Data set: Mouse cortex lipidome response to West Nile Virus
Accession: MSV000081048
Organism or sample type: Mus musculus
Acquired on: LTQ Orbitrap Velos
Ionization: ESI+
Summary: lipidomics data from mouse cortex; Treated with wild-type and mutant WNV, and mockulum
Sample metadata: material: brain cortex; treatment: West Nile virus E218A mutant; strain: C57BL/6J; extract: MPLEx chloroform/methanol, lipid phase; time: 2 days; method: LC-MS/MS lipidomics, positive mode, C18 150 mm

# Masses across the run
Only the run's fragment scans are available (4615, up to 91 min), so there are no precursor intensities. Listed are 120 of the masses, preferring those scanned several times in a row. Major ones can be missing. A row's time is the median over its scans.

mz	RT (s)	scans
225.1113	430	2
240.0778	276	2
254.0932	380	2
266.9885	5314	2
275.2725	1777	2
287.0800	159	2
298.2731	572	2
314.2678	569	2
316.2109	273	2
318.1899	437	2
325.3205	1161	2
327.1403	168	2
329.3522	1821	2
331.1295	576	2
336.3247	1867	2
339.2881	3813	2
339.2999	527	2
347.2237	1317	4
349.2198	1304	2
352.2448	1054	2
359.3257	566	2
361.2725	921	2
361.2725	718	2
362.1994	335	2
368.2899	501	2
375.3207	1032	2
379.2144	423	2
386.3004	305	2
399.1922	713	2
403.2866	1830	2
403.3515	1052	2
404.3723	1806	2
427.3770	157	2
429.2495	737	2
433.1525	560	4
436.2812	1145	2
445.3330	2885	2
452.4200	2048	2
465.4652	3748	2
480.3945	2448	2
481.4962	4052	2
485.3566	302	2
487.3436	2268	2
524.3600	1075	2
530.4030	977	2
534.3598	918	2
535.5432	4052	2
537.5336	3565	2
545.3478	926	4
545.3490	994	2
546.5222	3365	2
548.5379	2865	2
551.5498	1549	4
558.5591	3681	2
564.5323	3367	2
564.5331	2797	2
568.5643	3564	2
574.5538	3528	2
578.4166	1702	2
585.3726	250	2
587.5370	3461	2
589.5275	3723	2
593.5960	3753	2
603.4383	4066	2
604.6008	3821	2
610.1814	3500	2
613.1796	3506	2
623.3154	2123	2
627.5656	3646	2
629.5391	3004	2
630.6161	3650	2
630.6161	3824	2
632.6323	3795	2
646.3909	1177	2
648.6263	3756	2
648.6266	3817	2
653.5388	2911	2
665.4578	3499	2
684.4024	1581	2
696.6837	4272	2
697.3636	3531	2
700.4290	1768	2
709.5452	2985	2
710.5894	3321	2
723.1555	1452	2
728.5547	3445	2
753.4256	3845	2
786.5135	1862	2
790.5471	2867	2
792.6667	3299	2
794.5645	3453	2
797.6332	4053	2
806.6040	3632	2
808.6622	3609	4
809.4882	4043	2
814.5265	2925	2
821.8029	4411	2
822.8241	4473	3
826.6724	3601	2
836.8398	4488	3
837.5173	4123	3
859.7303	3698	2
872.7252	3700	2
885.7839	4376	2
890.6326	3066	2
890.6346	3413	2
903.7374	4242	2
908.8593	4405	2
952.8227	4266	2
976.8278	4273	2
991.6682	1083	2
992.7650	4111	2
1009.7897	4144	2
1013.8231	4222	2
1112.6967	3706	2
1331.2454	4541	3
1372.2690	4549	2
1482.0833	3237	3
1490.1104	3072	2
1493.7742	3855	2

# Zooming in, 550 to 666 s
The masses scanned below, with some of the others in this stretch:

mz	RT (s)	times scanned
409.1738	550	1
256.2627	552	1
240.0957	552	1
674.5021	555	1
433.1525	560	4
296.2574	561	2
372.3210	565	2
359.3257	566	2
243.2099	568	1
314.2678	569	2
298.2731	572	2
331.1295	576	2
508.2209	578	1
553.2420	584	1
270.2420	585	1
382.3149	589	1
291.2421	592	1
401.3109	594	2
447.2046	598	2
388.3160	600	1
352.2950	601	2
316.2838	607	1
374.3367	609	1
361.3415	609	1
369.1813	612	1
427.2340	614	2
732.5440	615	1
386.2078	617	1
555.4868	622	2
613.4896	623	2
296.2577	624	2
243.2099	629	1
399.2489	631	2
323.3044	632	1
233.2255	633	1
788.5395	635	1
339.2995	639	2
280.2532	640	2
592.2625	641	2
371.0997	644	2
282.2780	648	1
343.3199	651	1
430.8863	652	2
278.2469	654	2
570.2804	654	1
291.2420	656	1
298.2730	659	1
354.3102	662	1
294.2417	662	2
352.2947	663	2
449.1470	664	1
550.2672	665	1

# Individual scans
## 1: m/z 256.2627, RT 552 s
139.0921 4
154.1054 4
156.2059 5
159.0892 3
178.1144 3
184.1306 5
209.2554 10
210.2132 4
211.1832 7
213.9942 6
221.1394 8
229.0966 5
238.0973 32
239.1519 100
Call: Best ion formula, uncertain: C16H34NO+.

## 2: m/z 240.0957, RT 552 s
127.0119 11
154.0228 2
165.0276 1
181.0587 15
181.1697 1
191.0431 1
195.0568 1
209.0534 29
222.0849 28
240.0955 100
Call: Mass differences fit H2O to 222.0849, CH5N to 209.0534. No confident formula. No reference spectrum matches.

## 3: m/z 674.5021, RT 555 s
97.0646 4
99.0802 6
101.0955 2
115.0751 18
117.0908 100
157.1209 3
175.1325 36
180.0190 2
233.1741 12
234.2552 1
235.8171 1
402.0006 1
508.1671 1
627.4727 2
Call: [M+NH4]+ of C33H68O12, probably PPG (11), CC(O)COC(C)COC(C)COC(C)COC(C)COC(C)COC(C)COC(C)COC(C)COC(C)COC(C)CO. Confidence 0.71.
Fragment ions: 97.0646: C6H9O+ | 99.0802: C6H11O+ | 115.0751: C6H11O2+ | 117.0908: C6H13O2+ | 175.1325: C9H19O3+ | 233.1741: C12H25O4+
Chance of each structure for C33H68O12 [M+NH4]+: PPG (11), CC(O)COC(C)COC(C)COC(C)COC(C)COC(C)COC(C)COC(C)COC(C)COC(C)COC(C)CO (71%) | something else (29%)

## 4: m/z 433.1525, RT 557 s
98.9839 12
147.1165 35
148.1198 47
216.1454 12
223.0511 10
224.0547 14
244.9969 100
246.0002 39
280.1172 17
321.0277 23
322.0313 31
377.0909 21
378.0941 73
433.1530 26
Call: Mass differences fit C4H8 to 377.0909. By mass alone: 147.1165 C11H15+. No confident formula. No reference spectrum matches.

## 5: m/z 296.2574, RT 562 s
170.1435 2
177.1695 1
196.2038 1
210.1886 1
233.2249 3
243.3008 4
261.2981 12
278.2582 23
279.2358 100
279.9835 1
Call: The ion is C18H34NO2+. A better scan would help confirm this. Some main peaks are unassigned, so the spectrum may be mixed.

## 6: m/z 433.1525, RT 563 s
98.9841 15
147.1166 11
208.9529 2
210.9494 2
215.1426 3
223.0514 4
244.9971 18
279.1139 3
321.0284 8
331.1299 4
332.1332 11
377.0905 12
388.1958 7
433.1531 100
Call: Mass differences fit C4H8 to 377.0905. By mass alone: 147.1166 C11H15+. Formula candidates: C24H27NaO4P+, score 0.13. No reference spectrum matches.

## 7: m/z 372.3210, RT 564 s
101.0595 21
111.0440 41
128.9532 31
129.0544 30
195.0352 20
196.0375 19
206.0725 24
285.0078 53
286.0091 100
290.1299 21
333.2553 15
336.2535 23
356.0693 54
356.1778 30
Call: By mass alone: 129.0544 C6H9O3+, 111.0440 C6H7O2+, 101.0595 C5H9O2+. No confident formula. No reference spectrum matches.

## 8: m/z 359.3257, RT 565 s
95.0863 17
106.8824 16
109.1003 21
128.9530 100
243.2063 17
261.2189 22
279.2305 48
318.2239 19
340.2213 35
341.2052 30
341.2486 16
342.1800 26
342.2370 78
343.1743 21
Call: The ion is C20H43N2O3+. A better scan would help confirm this. Some main peaks are unassigned, so the spectrum may be mixed.

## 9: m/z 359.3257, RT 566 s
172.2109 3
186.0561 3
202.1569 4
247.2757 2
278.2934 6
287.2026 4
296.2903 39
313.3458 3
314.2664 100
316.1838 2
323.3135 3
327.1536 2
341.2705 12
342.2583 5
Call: The ion is C20H43N2O3+. A better scan would help confirm this.

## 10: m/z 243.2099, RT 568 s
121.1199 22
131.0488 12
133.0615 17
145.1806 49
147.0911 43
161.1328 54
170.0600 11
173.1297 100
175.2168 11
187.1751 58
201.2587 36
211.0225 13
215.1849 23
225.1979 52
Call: The ion is C18H27+. A better scan would help confirm this. Some main peaks are unassigned, so the spectrum may be mixed.

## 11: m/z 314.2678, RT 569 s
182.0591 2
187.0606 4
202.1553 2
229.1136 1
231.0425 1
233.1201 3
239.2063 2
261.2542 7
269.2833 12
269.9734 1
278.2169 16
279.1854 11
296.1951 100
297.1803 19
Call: Best ion formula, uncertain: C18H36NO3+. Some main peaks are unassigned, so the spectrum may be mixed.

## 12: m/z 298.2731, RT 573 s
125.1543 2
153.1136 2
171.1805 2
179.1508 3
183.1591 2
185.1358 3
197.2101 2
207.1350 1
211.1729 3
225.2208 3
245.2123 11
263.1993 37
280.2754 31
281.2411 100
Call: Best ion formula, uncertain: C18H36NO2+. Some main peaks are unassigned, so the spectrum may be mixed.

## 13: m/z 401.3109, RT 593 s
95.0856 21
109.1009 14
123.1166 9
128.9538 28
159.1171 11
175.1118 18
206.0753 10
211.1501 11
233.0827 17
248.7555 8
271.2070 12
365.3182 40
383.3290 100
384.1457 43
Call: By mass alone: 159.1171 C12H15+, 123.1166 C9H15+, 109.1009 C8H13+, 95.0856 C7H11+. No confident formula. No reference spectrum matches.

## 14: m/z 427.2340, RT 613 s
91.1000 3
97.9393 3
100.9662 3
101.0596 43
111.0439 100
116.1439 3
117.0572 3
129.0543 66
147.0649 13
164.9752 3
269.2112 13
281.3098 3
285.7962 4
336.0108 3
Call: By mass alone: 129.0543 C6H9O3+, 111.0439 C6H7O2+, 101.0596 C5H9O2+. Formula candidates: C21H36N2O5P+, score 0.09. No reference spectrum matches.

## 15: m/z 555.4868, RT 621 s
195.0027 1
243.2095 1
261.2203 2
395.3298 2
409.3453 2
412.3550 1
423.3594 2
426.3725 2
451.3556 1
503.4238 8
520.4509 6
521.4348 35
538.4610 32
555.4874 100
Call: Best ion formula, uncertain: C36H63N2O2+. A better scan would help confirm this.

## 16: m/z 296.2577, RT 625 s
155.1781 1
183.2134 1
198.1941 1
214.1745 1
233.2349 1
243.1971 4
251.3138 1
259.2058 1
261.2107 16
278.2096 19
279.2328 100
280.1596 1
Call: The ion is C18H34NO2+. A better scan would help confirm this.

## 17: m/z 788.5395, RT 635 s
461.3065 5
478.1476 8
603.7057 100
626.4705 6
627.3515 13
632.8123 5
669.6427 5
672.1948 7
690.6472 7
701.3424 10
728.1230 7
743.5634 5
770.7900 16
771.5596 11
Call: Best ion formula, uncertain: C42H79NO10P+. Some main peaks are unassigned, so the spectrum may be mixed.

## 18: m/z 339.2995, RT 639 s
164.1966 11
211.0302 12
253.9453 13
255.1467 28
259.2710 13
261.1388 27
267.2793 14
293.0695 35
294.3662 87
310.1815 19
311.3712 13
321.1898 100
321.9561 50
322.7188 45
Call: Best ion formula, uncertain: C20H39N2O2+. A better scan would help confirm this. Some main peaks are unassigned, so the spectrum may be mixed.

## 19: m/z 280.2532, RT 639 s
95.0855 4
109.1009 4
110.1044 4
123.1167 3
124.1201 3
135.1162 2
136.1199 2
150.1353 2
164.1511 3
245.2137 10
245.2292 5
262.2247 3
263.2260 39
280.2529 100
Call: No confident formula. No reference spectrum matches.

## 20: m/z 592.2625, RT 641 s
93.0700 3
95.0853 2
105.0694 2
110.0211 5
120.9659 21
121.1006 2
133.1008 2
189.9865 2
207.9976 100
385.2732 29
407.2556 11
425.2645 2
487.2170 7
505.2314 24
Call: Probably LPS 22:6, C28H44NO9P, as [M+Na]+. Confidence 0.79.
Fragment ions: 110.0211: C3H5NNaO2+ | 207.9976: C3H8NNaO6P+ | 385.2732: C25H37O3+ | 505.2314: C25H39NaO7P+ (loss of C3H5NO2)

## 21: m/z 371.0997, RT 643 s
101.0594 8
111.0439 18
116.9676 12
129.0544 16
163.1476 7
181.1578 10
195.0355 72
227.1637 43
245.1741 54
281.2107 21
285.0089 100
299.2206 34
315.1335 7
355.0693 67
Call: By mass alone: 163.1476 C12H19+, 129.0544 C6H9O3+, 111.0439 C6H7O2+, 101.0594 C5H9O2+. No confident formula. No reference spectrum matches.

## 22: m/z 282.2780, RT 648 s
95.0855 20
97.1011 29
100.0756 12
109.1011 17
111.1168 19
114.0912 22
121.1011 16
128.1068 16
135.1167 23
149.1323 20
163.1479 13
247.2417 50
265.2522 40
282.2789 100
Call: A weak lead: FA 18:1 amide, C18H35NO, [M+H]+. Confidence 0.53.
Fragment ions: 95.0855: C7H11+ (loss of C11H25NO) | 97.1011: C7H13+ (loss of C11H23NO) | 100.0756: C5H10NO+ (loss of C13H26) | 109.1011: C8H13+ (loss of C10H23NO) | 111.1168: C8H15+ (loss of C10H21NO) | 114.0912: C6H12NO+ (loss of C12H24) | 121.1011: C9H13+ | 128.1068: C7H14NO+ (loss of C11H22) | 135.1167: C10H15+ | 149.1323: C11H17+ | 247.2417: C18H31+ (loss of H2O + NH3) | 265.2522: C18H33O+ (loss of NH3) | 282.2789: C18H36NO+ (precursor)

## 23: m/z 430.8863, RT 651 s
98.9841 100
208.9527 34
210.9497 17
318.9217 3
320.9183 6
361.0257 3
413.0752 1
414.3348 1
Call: Reads as inorganic or metal-containing ion. Confidence 0.80.

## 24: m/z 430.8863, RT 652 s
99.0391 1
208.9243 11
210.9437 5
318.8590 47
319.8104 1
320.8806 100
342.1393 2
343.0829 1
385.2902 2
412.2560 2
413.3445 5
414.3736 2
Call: Reads as inorganic or metal-containing ion. A better scan would help confirm this. Confidence 0.78.

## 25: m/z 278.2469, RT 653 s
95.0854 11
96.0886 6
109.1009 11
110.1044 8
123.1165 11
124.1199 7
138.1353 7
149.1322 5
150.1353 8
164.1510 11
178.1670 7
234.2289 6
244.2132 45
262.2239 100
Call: The ion is C18H32NO+. A better scan would help confirm this. Some main peaks are unassigned, so the spectrum may be mixed.

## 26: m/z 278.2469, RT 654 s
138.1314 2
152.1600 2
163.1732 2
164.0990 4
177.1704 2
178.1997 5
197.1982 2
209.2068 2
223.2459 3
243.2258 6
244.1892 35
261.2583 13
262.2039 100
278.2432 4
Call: The ion is C18H32NO+. A better scan would help confirm this. Some main peaks are unassigned, so the spectrum may be mixed.

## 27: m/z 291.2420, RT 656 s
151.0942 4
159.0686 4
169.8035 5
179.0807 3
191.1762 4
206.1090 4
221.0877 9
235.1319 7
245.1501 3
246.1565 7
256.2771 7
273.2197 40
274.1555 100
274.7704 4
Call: The ion is C18H31N2O+. A better scan would help confirm this.

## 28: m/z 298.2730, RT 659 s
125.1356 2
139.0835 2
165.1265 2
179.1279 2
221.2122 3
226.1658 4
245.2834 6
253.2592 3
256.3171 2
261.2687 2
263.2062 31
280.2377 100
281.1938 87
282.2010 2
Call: Best ion formula, uncertain: C18H36NO2+. Some main peaks are unassigned, so the spectrum may be mixed.

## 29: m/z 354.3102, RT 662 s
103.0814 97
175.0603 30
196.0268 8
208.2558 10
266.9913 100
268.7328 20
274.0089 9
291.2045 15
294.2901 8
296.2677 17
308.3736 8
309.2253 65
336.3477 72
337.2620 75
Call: Best ion formula, uncertain: C20H40N3O2+. A better scan would help confirm this. Some main peaks are unassigned, so the spectrum may be mixed.

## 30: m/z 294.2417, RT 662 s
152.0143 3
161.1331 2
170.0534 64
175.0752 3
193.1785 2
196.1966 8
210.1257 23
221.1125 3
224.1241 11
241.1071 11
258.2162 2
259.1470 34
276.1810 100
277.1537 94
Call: The ion is C18H32NO2+. A better scan would help confirm this. Some main peaks are unassigned, so the spectrum may be mixed.

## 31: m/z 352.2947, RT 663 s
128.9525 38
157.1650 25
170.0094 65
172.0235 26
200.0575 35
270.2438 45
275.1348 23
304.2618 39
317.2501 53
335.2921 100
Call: Best ion formula, uncertain: C20H38N3O2+. A better scan would help confirm this.

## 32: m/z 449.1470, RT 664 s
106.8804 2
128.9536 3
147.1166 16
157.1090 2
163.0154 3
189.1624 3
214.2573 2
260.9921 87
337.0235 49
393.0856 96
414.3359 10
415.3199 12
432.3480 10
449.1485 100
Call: Mass differences fit C4H8 to 393.0856. By mass alone: 147.1166 C11H15+. Formula candidates: C20H25N4O6S+, score 0.29. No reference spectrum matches.

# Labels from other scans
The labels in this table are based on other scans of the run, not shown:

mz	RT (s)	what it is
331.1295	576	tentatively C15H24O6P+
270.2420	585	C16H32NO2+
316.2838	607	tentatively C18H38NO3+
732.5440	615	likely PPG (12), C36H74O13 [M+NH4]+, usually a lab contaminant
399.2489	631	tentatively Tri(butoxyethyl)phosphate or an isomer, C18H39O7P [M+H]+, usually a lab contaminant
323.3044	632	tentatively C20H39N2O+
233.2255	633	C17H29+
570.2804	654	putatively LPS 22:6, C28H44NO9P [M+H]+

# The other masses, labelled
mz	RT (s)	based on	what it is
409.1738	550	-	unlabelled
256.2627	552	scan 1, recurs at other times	tentatively C16H34NO+ (perhaps background, or a peak's tail)
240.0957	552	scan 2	unlabelled
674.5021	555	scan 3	likely PPG (11), C33H68O12 [M+NH4]+, usually a lab contaminant
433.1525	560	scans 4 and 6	unlabelled
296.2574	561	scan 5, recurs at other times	probably C18H34NO2+ (the spectrum may be mixed) (perhaps background, or a peak's tail)
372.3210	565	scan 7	unlabelled
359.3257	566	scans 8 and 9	probably C20H43N2O3+ (the spectrum may be mixed)
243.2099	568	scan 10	probably C18H27+ (the spectrum may be mixed)
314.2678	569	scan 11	tentatively C18H36NO3+ (the spectrum may be mixed)
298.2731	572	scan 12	tentatively C18H36NO2+ (the spectrum may be mixed)
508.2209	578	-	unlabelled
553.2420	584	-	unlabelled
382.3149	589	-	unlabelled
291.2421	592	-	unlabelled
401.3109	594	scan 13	unlabelled
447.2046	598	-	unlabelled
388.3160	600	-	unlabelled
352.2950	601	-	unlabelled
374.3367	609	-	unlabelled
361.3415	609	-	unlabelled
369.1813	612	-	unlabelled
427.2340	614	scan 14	unlabelled
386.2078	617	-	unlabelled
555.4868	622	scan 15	tentatively C36H63N2O2+
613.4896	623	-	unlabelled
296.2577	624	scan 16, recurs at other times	probably C18H34NO2+ (perhaps background, or a peak's tail)
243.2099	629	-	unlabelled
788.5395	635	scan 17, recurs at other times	tentatively C42H79NO10P+ (the spectrum may be mixed) (perhaps background, or a peak's tail)
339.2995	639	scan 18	tentatively C20H39N2O2+ (the spectrum may be mixed)
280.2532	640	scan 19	unlabelled
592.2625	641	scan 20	likely LPS 22:6, C28H44NO9P [M+Na]+
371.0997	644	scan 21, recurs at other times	unlabelled (perhaps background, or a peak's tail)
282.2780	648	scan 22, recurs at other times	tentatively FA 18:1 amide, C18H35NO [M+H]+, usually a lab contaminant (perhaps background, or a peak's tail)
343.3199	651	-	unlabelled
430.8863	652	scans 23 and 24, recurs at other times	probably an inorganic or metal-containing ion (perhaps background, or a peak's tail)
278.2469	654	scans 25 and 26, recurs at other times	probably C18H32NO+ (the spectrum may be mixed) (perhaps background, or a peak's tail)
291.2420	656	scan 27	probably C18H31N2O+
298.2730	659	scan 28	tentatively C18H36NO2+ (the spectrum may be mixed)
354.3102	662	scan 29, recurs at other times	tentatively C20H40N3O2+ (the spectrum may be mixed) (perhaps background, or a peak's tail)
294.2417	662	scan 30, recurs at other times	probably C18H32NO2+ (the spectrum may be mixed) (perhaps background, or a peak's tail)
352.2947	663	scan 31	tentatively C20H38N3O2+
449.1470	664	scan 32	unlabelled
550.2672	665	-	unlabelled